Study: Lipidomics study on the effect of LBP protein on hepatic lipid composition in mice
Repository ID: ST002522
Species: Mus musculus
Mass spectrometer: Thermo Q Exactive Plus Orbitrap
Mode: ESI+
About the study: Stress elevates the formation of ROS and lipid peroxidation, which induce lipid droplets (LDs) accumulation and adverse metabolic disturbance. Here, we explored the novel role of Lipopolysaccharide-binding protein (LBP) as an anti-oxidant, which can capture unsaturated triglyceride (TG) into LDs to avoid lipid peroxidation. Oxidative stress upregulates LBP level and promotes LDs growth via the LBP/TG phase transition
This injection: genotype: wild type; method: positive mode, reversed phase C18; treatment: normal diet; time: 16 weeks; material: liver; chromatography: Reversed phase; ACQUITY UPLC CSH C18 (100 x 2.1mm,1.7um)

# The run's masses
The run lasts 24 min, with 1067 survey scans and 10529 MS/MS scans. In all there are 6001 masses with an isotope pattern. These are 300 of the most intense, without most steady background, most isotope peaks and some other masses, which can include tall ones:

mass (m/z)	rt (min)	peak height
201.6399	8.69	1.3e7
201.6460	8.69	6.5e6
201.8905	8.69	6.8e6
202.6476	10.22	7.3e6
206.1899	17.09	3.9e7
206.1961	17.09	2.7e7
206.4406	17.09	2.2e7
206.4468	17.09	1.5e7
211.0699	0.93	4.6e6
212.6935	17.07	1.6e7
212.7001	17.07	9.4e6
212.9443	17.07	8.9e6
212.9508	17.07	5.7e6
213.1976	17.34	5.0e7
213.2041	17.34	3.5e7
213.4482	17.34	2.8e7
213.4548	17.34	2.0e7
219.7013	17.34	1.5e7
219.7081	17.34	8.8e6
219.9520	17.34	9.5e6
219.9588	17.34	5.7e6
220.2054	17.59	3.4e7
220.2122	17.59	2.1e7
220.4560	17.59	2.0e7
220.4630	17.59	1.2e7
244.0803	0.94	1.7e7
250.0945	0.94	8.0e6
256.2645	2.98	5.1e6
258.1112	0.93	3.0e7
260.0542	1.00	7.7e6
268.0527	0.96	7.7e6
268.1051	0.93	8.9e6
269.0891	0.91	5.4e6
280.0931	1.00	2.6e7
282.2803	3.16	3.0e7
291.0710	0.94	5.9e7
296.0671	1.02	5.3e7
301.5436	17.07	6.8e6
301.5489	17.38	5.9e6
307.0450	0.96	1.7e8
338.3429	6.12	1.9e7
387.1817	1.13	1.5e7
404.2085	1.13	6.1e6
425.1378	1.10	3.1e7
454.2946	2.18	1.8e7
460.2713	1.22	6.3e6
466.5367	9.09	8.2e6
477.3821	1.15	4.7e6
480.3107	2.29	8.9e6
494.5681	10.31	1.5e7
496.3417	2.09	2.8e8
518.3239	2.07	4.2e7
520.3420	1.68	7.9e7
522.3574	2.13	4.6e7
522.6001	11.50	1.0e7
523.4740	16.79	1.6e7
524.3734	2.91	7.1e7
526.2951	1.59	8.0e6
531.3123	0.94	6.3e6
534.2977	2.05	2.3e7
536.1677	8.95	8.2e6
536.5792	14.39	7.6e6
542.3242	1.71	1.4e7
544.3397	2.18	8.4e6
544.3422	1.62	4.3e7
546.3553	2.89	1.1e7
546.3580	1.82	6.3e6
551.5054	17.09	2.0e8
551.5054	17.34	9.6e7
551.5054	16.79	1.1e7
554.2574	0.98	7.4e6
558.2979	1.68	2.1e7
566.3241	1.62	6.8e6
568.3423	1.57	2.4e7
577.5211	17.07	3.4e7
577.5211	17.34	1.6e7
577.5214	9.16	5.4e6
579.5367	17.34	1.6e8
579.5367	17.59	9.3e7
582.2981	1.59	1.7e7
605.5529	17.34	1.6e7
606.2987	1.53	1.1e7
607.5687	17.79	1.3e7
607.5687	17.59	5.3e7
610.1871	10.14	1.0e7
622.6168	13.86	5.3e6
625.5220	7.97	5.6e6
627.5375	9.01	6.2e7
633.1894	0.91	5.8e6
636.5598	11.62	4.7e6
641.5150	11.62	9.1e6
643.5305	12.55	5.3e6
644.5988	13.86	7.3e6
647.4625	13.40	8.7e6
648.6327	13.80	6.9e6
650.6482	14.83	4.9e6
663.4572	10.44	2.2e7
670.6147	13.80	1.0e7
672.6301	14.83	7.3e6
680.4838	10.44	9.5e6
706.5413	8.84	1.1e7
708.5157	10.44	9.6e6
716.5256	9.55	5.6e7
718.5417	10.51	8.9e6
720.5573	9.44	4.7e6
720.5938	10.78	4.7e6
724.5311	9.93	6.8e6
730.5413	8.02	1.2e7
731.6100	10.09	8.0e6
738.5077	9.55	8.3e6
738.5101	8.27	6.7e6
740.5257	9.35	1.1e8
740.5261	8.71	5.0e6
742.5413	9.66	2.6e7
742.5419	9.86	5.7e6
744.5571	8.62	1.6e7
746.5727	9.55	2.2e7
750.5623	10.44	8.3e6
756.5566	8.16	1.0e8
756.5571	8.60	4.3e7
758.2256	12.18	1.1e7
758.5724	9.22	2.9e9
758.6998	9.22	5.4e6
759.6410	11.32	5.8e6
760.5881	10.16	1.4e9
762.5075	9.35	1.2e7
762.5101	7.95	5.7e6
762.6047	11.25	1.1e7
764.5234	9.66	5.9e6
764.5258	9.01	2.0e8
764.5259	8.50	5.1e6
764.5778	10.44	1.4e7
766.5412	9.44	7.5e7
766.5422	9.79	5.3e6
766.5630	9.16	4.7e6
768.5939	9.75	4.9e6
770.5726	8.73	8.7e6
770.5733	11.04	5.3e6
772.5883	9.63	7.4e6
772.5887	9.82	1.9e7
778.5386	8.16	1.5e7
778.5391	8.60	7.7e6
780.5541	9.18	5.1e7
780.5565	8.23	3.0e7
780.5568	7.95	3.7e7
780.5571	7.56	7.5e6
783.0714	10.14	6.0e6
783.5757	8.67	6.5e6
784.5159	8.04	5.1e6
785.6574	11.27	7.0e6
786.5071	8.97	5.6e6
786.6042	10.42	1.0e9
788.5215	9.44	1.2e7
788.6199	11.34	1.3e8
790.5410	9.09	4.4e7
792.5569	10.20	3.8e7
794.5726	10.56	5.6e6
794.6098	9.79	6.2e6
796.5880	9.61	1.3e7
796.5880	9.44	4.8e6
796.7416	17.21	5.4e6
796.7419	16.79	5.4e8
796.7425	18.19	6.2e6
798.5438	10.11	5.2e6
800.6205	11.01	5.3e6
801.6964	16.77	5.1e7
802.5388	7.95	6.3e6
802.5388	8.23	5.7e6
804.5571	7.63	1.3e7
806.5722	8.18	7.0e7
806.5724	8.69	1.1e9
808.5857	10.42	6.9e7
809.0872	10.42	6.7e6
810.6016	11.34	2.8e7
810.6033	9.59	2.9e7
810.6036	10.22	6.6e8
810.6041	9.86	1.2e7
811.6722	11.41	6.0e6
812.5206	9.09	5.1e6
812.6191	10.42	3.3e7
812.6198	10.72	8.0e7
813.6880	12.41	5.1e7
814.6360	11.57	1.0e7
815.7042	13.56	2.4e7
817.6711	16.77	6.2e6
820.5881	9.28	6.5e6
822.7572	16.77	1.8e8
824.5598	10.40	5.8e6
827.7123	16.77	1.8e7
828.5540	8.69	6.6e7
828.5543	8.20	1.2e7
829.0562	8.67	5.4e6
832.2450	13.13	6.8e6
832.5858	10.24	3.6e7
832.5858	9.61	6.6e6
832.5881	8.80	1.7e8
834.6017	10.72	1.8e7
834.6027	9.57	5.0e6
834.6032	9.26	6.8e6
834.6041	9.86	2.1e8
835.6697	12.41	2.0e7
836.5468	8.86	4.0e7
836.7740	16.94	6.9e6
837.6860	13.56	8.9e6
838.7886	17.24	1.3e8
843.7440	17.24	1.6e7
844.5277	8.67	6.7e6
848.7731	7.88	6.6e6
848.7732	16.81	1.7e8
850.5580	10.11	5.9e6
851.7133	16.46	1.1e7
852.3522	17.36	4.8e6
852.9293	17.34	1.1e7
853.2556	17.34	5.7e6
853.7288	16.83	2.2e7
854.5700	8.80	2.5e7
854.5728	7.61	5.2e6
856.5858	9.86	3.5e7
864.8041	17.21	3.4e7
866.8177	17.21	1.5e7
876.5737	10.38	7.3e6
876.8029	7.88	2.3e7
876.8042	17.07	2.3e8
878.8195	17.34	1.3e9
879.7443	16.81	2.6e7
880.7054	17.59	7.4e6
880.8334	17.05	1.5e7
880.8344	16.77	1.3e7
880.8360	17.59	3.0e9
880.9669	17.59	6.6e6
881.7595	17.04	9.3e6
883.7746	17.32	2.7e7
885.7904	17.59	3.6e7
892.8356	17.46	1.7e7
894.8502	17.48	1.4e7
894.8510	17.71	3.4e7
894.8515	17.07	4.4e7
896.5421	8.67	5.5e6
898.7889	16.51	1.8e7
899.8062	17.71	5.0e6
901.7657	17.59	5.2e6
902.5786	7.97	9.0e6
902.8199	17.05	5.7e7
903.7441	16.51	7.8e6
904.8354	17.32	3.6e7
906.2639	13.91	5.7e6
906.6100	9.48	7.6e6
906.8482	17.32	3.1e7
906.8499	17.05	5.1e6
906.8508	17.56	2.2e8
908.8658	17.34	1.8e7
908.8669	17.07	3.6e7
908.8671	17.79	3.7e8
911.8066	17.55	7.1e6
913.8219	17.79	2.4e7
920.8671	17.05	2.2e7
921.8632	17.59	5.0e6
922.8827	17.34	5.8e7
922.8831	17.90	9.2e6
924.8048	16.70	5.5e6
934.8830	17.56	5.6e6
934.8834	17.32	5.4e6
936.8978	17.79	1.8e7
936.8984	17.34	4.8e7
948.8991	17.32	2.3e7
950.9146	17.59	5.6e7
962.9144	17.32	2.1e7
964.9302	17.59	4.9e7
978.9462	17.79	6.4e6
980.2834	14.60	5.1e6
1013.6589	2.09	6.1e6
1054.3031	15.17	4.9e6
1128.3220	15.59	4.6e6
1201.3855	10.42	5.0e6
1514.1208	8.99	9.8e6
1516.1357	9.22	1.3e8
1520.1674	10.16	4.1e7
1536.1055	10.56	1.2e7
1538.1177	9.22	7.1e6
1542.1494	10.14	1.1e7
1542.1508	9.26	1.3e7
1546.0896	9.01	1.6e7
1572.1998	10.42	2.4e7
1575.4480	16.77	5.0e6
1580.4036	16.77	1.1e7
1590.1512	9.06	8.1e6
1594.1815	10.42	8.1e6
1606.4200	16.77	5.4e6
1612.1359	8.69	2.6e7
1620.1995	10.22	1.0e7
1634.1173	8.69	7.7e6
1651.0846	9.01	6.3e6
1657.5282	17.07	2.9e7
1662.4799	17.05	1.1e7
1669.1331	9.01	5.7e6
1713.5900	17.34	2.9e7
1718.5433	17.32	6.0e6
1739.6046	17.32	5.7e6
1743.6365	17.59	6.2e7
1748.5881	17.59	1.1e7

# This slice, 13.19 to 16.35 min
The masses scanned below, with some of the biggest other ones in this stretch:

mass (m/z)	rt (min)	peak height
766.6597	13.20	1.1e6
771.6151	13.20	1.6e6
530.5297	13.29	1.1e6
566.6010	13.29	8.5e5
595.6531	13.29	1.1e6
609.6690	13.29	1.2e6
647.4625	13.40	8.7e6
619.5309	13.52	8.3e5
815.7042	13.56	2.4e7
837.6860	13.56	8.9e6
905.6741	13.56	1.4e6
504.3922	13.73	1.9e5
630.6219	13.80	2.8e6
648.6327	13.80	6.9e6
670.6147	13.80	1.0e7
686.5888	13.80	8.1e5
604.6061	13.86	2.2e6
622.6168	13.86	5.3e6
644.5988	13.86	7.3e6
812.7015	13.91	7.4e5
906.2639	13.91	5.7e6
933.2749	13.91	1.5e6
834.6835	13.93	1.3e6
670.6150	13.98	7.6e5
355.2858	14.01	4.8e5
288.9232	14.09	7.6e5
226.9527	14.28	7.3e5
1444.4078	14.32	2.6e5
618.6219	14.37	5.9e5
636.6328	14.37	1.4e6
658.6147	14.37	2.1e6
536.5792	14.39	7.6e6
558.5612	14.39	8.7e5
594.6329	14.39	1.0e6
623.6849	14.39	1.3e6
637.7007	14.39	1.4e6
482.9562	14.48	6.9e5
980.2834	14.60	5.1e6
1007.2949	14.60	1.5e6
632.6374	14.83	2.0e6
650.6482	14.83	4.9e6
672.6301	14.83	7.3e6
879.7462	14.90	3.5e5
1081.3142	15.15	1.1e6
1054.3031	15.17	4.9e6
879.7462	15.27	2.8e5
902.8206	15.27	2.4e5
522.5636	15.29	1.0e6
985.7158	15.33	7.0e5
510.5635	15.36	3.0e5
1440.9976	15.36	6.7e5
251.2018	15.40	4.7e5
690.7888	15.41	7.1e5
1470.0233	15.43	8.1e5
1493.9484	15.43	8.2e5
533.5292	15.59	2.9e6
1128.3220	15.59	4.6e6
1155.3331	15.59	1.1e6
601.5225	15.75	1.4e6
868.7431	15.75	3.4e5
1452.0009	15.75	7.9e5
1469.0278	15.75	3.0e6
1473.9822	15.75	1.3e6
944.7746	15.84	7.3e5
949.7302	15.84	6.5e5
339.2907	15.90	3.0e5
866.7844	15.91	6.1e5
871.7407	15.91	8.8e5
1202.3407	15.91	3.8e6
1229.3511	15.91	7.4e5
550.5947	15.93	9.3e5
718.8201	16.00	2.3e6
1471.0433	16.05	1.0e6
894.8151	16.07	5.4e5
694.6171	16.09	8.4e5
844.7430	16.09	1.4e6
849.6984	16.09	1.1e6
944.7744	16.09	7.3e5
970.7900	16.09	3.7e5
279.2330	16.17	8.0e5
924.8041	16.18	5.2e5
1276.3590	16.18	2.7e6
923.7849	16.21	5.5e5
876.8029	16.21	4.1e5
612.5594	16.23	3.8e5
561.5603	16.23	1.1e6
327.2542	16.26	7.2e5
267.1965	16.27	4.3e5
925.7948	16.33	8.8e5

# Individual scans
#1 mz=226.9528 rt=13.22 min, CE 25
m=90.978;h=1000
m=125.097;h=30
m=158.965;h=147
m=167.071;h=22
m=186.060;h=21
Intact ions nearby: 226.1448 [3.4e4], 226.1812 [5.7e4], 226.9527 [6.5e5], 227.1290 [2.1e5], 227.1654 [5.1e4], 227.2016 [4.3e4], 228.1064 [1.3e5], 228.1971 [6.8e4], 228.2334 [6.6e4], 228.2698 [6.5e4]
Likely salt cluster ion.

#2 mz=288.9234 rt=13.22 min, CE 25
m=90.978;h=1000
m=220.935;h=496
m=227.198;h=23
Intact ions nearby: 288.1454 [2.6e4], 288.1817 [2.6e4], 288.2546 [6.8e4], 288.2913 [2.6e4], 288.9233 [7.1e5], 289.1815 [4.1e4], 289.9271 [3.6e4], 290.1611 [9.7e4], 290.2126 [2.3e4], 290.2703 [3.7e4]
Likely inorganic or metal-containing ion.

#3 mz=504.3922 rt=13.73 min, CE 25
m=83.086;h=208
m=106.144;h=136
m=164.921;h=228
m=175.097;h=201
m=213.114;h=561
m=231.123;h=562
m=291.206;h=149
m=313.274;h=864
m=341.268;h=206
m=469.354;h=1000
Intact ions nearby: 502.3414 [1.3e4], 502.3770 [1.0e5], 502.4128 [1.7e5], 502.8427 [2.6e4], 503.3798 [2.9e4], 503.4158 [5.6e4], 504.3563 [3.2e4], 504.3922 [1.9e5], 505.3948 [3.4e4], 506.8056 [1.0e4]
Composition C27H54NO7+; not identified further. This scan alone may not settle the call.

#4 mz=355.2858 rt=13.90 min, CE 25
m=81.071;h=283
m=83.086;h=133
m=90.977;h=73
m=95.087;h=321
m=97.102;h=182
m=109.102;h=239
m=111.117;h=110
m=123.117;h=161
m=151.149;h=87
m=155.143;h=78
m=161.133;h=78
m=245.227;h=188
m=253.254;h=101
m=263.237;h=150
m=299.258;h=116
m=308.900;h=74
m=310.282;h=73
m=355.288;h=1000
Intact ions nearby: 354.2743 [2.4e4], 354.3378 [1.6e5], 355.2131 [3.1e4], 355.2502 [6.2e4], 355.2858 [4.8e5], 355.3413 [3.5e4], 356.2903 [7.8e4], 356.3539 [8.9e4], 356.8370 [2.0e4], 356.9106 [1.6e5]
Composition C21H39O4+; not identified further. This scan alone may not settle the call.

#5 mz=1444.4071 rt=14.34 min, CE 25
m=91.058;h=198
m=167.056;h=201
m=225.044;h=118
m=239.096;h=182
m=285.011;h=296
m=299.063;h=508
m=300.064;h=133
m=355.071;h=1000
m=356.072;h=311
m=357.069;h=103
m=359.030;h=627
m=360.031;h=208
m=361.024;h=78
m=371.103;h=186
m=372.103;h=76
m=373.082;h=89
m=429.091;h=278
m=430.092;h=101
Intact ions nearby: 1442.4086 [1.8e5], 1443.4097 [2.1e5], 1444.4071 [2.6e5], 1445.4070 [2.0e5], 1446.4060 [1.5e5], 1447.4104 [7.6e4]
Likely siloxane background ion.

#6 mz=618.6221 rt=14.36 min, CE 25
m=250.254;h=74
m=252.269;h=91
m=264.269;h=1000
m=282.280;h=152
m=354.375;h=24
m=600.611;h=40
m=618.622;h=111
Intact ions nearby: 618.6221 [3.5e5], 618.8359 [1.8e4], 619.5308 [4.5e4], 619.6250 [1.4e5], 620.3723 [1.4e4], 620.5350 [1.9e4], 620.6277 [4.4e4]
Lipid: Cer 18:1;O2/23:0 (C41H81NO3, [M+H-H2O]+).

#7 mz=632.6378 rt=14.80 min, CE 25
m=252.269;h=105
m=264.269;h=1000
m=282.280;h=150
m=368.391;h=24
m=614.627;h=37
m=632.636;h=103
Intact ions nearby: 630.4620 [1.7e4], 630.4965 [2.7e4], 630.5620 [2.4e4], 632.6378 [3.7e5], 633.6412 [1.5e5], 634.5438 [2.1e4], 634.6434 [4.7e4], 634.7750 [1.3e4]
Lipid: Cer 18:1;O2/24:0 (C42H83NO3, [M+H-H2O]+).

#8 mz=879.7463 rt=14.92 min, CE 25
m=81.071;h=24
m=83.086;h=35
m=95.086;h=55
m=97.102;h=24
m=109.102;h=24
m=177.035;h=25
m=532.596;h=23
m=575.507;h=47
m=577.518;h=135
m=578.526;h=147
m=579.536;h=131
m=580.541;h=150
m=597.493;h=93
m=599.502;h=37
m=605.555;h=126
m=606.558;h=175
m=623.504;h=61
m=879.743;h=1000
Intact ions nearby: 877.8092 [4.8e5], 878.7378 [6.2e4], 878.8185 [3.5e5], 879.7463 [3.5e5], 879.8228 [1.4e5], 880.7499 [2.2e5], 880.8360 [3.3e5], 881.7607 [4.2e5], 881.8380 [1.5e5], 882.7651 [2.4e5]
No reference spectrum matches. No formula scored well. Small ions: 109.102 C8H13+, 97.102 C7H13+, 95.086 C7H11+, 83.086 C6H11+, 81.071 C6H9+.

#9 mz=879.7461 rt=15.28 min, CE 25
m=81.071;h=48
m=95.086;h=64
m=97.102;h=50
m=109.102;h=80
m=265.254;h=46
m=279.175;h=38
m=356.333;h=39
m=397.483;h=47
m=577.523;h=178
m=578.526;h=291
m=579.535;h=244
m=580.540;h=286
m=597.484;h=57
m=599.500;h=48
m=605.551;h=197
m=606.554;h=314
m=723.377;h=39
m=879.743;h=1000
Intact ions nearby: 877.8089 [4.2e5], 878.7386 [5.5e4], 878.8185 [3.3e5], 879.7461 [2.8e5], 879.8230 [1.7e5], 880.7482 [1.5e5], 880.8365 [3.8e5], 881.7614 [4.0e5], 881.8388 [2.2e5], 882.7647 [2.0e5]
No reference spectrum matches. No formula scored well. Small ions: 109.102 C8H13+, 97.102 C7H13+, 95.086 C7H11+, 81.071 C6H9+.

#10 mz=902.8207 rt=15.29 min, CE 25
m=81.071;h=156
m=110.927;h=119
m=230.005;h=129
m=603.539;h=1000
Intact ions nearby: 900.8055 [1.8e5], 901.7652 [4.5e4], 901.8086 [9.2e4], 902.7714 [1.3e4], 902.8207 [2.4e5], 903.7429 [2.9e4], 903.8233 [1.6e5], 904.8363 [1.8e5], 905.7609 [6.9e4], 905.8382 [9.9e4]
Assigned product ions: 603.539 C39H71O4+, 81.071 C6H9+. C57H108NO6+; most likely C57H104O6 as [M+NH4]+. No structure assigned.

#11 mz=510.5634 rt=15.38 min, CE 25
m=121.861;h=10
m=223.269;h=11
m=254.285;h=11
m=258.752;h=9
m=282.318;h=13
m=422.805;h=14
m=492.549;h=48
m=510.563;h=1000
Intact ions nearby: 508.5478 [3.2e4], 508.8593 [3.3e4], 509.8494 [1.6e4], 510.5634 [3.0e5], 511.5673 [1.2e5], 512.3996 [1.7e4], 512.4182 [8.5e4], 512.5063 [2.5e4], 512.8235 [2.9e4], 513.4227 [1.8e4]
Best ion formula, uncertain: C34H72NO+. This scan alone may not settle the call.

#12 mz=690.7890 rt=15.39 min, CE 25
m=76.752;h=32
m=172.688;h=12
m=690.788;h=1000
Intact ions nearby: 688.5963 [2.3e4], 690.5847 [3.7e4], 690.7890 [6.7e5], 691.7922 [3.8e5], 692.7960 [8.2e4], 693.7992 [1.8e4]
Best ion formula, uncertain: C48H100N+. This scan alone may not settle the call.

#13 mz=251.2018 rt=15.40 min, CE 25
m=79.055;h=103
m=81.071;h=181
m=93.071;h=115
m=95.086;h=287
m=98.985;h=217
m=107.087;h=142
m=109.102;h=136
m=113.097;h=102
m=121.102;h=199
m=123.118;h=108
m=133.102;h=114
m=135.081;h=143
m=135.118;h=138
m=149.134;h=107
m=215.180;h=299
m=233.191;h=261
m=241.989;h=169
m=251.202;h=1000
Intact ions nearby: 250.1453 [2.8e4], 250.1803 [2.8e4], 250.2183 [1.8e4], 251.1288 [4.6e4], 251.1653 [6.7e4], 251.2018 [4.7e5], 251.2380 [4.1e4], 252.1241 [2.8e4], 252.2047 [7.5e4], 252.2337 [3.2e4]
Fragment formulas: 121.102 C9H13+, 95.086 C7H11+. Composition C16H27O2+; not identified further.

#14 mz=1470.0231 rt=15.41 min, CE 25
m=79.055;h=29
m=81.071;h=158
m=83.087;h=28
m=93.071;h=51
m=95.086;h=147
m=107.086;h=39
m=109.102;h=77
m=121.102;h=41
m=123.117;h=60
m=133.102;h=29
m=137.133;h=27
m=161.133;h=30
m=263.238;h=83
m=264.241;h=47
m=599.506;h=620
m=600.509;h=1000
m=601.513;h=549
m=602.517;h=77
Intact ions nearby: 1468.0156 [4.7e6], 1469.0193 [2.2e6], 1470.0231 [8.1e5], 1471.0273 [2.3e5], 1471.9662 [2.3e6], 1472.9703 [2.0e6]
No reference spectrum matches. No formula scored well. Small ions: 123.117 C9H15+, 109.102 C8H13+, 95.086 C7H11+, 93.071 C7H9+, 81.071 C6H9+.

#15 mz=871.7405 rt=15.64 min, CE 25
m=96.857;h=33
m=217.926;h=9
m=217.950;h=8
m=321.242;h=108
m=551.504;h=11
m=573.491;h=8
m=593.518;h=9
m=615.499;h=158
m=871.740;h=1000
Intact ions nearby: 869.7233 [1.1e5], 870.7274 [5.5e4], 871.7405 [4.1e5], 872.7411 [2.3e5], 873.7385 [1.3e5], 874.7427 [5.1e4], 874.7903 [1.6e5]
Assigned ions: 615.499 C37H68NaO5+, 321.242 C18H34NaO3+. Best ion formula, uncertain: C53H100NaO7+.

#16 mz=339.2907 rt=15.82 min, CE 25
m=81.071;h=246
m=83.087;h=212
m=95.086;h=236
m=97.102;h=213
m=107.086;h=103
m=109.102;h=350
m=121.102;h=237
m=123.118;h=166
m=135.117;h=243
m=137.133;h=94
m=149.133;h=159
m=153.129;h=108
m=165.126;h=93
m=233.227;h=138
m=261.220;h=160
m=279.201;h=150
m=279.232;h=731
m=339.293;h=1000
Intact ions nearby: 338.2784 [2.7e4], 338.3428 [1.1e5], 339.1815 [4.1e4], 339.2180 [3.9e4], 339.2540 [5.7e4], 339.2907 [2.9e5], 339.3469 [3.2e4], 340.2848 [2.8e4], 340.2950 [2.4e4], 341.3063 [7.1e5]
Fragments: 135.117 C10H15+, 121.102 C9H13+, 109.102 C8H13+, 81.071 C6H9+. Composition C21H39O3+; not identified further. Possibly formed in the source.

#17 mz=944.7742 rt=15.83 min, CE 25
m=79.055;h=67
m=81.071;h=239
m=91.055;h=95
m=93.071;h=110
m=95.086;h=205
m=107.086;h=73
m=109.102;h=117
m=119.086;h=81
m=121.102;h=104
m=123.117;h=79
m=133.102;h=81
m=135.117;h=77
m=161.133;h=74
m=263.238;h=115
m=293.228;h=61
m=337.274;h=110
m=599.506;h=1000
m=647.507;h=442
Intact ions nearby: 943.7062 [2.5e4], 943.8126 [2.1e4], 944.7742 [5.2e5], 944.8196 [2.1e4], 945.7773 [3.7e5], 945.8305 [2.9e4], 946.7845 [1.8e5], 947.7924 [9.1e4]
Fragments: 647.507 C43H67O4+, 599.506 C39H67O4+, 109.102 C8H13+, 95.086 C7H11+, 93.071 C7H9+, 81.071 C6H9+. [M+NH4]+ of TG 58:10, C61H98O6 (rule-based lipid annotation). Sum composition; the individual chains are not resolved.

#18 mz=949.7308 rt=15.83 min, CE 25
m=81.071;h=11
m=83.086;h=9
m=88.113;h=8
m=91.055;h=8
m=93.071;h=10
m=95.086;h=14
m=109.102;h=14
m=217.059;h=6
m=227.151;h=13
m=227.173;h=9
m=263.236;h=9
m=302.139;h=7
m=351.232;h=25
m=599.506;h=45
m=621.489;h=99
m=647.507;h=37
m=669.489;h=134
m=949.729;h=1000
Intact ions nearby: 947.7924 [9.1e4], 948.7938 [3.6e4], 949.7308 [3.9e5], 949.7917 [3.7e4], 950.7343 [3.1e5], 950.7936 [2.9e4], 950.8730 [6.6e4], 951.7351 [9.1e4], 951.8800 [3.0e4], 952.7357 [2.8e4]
Appears at about the same time as scan 17, and together they fit one molecule, C61H98O6, as [M+NH4]+ there and [M+Na]+ here. The ion is then C61H98NaO6+.

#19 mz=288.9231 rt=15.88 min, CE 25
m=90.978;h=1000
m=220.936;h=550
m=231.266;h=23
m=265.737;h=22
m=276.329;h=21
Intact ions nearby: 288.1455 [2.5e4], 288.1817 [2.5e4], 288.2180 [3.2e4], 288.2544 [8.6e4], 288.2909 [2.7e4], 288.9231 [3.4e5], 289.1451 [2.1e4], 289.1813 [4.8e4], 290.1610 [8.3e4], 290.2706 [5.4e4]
Likely inorganic or metal-containing ion.

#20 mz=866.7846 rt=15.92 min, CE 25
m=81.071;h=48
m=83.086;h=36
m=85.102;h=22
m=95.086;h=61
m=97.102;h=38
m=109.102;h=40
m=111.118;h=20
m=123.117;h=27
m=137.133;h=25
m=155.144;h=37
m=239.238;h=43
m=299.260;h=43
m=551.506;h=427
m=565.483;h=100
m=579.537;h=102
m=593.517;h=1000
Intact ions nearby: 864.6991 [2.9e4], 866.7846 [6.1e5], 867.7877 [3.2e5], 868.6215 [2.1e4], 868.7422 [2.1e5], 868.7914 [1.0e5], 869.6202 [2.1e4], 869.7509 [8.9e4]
Assigned ions: 299.260 C18H35O3+, 239.238 C16H31O+, 109.102 C8H13+, 95.086 C7H11+, 81.071 C6H9+. Composition C53H104NO7+; not identified further.

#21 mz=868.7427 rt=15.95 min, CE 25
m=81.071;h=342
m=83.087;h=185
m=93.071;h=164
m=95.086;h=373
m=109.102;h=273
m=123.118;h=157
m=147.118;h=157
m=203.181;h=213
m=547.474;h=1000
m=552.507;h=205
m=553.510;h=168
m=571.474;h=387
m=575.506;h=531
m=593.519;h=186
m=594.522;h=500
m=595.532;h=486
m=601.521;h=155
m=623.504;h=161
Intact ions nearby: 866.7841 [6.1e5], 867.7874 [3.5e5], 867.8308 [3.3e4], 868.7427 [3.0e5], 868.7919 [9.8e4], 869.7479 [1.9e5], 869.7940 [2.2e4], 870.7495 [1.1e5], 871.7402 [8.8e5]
Peaks explained: 575.506 C37H67O4+, 95.086 C7H11+. Composition C55H98NO6+; not identified further.

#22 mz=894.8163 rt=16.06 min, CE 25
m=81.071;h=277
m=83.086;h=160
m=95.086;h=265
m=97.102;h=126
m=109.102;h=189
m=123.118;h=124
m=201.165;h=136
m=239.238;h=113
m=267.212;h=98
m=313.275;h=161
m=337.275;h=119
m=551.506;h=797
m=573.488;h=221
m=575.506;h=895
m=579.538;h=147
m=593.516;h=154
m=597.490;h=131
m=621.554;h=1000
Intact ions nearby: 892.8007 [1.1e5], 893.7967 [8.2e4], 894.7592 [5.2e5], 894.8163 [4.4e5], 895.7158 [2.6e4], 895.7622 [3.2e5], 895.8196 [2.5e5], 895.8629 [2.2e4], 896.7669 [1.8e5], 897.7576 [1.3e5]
Best ion formula, uncertain: C55H108NO7+. The call may need more than this one scan. The spectrum may be mixed.

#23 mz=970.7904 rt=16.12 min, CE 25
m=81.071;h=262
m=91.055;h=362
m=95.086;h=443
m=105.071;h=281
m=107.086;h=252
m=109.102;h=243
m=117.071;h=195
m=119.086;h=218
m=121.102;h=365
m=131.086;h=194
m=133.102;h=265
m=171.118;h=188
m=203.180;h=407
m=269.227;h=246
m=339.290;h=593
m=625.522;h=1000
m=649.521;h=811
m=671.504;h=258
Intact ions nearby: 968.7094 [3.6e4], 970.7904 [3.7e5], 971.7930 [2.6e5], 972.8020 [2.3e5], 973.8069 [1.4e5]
Assigned product ions: 121.102 C9H13+, 95.086 C7H11+, 91.055 C7H7+. Composition C63H104NO6+; not identified further.

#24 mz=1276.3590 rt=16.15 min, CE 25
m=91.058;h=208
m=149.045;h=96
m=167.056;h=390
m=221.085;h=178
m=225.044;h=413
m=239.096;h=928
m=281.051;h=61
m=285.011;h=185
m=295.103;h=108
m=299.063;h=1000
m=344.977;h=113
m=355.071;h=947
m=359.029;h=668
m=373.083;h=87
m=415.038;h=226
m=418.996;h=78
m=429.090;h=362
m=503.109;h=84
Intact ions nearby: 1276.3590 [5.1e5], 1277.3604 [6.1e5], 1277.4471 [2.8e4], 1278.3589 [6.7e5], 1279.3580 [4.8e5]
Likely siloxane background ion.

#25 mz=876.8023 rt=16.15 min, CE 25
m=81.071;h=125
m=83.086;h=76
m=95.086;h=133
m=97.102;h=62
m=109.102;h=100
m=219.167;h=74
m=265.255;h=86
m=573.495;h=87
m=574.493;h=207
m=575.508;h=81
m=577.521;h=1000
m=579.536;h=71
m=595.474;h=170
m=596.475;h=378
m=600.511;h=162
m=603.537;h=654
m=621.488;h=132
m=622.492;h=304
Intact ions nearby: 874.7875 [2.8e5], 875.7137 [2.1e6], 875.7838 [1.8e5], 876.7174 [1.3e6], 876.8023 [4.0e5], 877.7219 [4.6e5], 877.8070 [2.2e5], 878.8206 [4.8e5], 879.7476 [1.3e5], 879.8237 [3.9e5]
Fragment formulas: 575.508 C37H67O4+, 265.255 C18H33O+, 109.102 C8H13+, 95.086 C7H11+, 83.086 C6H11+, 81.071 C6H9+. Best ion formula, uncertain: C55H106NO6+. The spectrum may be mixed.

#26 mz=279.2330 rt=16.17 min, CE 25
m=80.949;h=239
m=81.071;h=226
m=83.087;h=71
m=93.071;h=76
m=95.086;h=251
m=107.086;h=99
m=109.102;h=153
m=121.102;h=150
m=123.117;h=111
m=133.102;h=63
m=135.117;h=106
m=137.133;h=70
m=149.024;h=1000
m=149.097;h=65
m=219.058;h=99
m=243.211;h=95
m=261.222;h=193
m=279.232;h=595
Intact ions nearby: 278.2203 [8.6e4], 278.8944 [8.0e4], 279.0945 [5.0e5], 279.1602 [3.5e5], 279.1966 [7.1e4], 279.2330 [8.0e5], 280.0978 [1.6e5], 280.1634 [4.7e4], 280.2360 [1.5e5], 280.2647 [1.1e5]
Fragment formulas: 109.102 C8H13+, 95.086 C7H11+, 81.071 C6H9+. Composition C18H31O2+; not identified further. The spectrum may be mixed.

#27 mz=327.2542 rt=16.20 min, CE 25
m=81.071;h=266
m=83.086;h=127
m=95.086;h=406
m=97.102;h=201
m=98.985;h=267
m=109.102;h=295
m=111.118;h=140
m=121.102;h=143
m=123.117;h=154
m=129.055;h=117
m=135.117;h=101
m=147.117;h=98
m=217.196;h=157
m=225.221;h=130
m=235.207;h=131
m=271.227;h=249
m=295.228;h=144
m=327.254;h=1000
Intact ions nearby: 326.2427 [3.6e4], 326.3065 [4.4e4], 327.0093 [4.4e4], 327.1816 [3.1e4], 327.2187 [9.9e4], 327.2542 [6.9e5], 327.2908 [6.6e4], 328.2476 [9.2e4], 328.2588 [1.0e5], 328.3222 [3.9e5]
Composition C19H35O4+; not identified further. This scan alone may not settle the call.

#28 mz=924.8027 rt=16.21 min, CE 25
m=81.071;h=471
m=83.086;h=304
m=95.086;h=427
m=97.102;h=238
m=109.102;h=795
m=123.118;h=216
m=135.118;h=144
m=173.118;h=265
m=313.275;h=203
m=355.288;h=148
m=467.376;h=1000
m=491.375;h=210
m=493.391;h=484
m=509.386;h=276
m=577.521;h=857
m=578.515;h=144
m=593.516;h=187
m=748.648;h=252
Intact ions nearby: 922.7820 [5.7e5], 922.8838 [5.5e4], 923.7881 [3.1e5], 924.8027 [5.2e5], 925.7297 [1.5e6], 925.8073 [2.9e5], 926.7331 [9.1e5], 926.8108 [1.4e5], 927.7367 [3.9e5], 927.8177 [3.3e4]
C59H106NO6+; most likely C59H102O6 as [M+NH4]+. No structure assigned. This scan alone may not settle the call.

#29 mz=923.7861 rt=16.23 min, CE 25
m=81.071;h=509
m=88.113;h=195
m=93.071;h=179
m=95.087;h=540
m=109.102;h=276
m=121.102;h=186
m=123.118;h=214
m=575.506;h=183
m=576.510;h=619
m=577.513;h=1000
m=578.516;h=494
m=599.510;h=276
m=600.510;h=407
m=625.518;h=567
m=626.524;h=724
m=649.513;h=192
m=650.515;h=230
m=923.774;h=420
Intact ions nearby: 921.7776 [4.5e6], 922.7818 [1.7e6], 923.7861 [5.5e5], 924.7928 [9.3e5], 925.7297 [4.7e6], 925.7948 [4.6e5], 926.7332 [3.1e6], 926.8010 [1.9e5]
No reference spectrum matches. No formula scored well. Small ions: 123.118 C9H15+, 109.102 C8H13+, 95.087 C7H11+, 88.113 C5H14N+, 81.071 C6H9+.

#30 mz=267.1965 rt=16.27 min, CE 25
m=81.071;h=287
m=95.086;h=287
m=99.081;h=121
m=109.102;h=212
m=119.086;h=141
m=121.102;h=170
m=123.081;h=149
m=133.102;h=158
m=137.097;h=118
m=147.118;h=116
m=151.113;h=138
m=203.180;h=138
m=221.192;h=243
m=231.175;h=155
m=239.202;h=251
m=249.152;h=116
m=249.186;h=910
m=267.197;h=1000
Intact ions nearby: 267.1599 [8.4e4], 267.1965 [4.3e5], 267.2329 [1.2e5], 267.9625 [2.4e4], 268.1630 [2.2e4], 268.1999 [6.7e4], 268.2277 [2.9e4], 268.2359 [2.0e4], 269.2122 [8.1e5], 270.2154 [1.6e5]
Assigned product ions: 95.086 C7H11+, 81.071 C6H9+. Composition C16H27O3+; not identified further.

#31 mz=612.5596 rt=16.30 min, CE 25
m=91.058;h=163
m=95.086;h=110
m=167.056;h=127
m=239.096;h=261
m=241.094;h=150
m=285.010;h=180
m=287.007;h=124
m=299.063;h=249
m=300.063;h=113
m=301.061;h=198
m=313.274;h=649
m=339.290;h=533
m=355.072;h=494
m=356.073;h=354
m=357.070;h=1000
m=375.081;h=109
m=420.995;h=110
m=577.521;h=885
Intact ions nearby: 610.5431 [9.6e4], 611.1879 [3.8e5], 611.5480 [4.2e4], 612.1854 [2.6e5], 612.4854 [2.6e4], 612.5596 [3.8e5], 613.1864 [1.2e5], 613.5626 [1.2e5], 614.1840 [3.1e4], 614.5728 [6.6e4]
Best ion formula, uncertain: C37H74NO5+. Much of the strong signal is not assigned to this ion.

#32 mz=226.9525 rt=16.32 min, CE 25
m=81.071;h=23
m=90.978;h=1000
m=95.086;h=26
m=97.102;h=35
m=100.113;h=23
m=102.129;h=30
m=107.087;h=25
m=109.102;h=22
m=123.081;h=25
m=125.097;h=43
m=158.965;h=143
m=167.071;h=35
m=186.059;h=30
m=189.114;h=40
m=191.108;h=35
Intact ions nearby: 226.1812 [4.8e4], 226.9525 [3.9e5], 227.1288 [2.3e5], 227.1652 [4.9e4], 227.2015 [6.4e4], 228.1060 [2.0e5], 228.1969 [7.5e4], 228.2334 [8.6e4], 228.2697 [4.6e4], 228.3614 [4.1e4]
Likely salt cluster ion. The spectrum may be mixed.

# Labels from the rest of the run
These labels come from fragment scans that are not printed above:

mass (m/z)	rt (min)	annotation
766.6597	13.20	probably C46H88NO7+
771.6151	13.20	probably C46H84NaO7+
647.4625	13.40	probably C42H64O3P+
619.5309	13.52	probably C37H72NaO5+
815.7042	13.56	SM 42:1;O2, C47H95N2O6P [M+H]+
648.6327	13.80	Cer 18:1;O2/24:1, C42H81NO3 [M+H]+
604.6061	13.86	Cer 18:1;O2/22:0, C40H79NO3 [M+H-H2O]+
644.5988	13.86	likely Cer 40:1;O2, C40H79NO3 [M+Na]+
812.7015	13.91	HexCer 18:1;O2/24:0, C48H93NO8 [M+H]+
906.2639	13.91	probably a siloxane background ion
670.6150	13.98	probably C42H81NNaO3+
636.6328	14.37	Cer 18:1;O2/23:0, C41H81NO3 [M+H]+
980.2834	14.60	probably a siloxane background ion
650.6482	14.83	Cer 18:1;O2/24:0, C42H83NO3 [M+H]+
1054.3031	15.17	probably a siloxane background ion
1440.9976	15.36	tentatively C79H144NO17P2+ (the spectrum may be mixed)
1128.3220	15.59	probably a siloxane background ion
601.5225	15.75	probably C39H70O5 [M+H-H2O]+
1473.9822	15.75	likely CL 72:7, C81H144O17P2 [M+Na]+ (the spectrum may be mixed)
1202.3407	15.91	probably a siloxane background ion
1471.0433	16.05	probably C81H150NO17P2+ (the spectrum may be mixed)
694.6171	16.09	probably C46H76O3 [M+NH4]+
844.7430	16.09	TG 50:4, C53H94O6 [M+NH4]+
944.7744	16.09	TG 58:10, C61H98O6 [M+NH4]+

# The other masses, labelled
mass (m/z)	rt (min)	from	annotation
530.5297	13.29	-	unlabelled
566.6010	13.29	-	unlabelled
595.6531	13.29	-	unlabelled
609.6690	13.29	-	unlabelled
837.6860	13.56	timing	probably [M+Na]+ of the molecule that gives 815.7042 (SM 42:1;O2)
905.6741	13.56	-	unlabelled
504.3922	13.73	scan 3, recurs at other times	probably C27H54NO7+ (perhaps background, or a peak's tail)
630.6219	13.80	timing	probably [M+H-H2O]+ of the molecule that gives 648.6327 (Cer 18:1;O2/24:1)
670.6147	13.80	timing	probably [M+Na]+ of the molecule that gives 648.6327 (Cer 18:1;O2/24:1)
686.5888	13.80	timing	probably [M+K]+ of the molecule that gives 648.6327 (Cer 18:1;O2/24:1)
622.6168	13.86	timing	probably [M+H]+ of the molecule that gives 644.5988 (likely Cer 40:1;O2)
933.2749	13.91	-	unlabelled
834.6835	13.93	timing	probably [M+Na]+ of the molecule that gives 812.7015 (HexCer 18:1;O2/24:0)
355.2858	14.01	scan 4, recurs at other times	probably C21H39O4+ (perhaps background, or a peak's tail)
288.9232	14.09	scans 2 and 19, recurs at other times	probably an inorganic or metal-containing ion (perhaps background, or a peak's tail)
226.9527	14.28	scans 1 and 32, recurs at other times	probably a salt cluster ion (perhaps background, or a peak's tail)
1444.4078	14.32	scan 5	probably a siloxane background ion
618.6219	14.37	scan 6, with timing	probably [M+H-H2O]+ of the molecule that gives 636.6328 (Cer 18:1;O2/23:0)
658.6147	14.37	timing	probably [M+Na]+ of the molecule that gives 636.6328 (Cer 18:1;O2/23:0)
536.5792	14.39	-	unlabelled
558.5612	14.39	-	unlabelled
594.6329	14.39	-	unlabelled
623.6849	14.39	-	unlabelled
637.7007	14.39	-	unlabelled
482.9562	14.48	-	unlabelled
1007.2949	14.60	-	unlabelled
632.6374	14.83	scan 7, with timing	probably [M+H-H2O]+ of the molecule that gives 650.6482 (Cer 18:1;O2/24:0)
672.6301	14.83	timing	probably [M+Na]+ of the molecule that gives 650.6482 (Cer 18:1;O2/24:0)
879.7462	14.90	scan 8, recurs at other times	unlabelled (perhaps background, or a peak's tail)
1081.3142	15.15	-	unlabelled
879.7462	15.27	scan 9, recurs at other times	unlabelled (perhaps background, or a peak's tail)
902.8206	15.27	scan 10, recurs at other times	probably C57H104O6 [M+NH4]+ (perhaps background, or a peak's tail)
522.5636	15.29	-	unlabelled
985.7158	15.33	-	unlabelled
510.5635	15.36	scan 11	tentatively C34H72NO+
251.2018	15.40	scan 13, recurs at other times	C16H27O2+ (perhaps background, or a peak's tail)
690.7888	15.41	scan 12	tentatively C48H100N+
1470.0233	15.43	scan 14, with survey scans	probably an isotope peak of 1467.0123
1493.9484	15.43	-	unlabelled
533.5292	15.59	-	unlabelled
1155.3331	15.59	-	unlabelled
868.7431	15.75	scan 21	probably C55H98NO6+
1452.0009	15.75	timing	probably [M+H]+ of the molecule that gives 1473.9822 (likely CL 72:7)
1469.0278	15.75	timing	probably [M+NH4]+ of the molecule that gives 1473.9822 (likely CL 72:7)
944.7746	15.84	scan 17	TG 58:10, C61H98O6 [M+NH4]+
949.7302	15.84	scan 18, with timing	probably [M+Na]+ of the molecule that gives 944.7746 (TG 58:10)
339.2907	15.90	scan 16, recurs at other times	C21H39O3+ (perhaps background, or a peak's tail)
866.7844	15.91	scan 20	probably C53H104NO7+
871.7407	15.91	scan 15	tentatively C53H100NaO7+
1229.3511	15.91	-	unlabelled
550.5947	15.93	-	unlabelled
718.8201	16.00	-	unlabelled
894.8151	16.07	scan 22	tentatively C55H108NO7+ (the spectrum may be mixed)
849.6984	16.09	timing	probably [M+Na]+ of the molecule that gives 844.7430 (TG 50:4)
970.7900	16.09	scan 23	probably C63H104NO6+
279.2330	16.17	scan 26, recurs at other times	probably C18H31O2+ (the spectrum may be mixed) (perhaps background, or a peak's tail)
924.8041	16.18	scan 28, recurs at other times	probably C59H102O6 [M+NH4]+ (perhaps background, or a peak's tail)
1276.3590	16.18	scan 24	probably a siloxane background ion
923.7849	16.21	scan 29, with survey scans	probably an isotope peak of 920.7742
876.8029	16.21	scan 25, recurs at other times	tentatively C55H106NO6+ (the spectrum may be mixed) (perhaps background, or a peak's tail)
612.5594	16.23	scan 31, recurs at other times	tentatively C37H74NO5+ (the spectrum may be mixed) (perhaps background, or a peak's tail)
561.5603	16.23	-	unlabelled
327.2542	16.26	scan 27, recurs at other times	probably C19H35O4+ (perhaps background, or a peak's tail)
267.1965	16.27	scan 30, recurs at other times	C16H27O3+ (perhaps background, or a peak's tail)
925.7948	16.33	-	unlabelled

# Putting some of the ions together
- At 13.56 min, 2 masses probably come from one molecule, SM 42:1;O2 (C47H95N2O6P): 815.7042 [M+H]+ and 837.6860 [M+Na]+.
- At 13.80 min, 4 masses probably come from one molecule, Cer 18:1;O2/24:1 (C42H81NO3): 648.6327 [M+H]+, 670.6147 [M+Na]+, 686.5888 [M+K]+ and 630.6219 [M+H-H2O]+.
- At 13.86 min, 2 masses probably come from one molecule, likely Cer 40:1;O2 (C40H79NO3): 644.5988 [M+Na]+ and 622.6168 [M+H]+.
- At 13.91 min, 2 masses probably come from one molecule, HexCer 18:1;O2/24:0 (C48H93NO8): 812.7015 [M+H]+ and 834.6835 [M+Na]+.
- At 14.37 min, 3 masses probably come from one molecule, Cer 18:1;O2/23:0 (C41H81NO3): 636.6328 [M+H]+, 658.6147 [M+Na]+ and 618.6219 [M+H-H2O]+.
- At 14.83 min, 3 masses probably come from one molecule, Cer 18:1;O2/24:0 (C42H83NO3): 650.6482 [M+H]+, 672.6301 [M+Na]+ and 632.6374 [M+H-H2O]+.
- At 15.75 min, 3 masses probably come from one molecule, likely CL 72:7 (C81H144O17P2): 1473.9822 [M+Na]+, 1452.0009 [M+H]+ and 1469.0278 [M+NH4]+.
- At 15.84 min, 2 masses probably come from one molecule, TG 58:10 (C61H98O6): 944.7746 [M+NH4]+ and 949.7302 [M+Na]+.
- At 16.09 min, 2 masses probably come from one molecule, TG 50:4 (C53H94O6): 844.7430 [M+NH4]+ and 849.6984 [M+Na]+.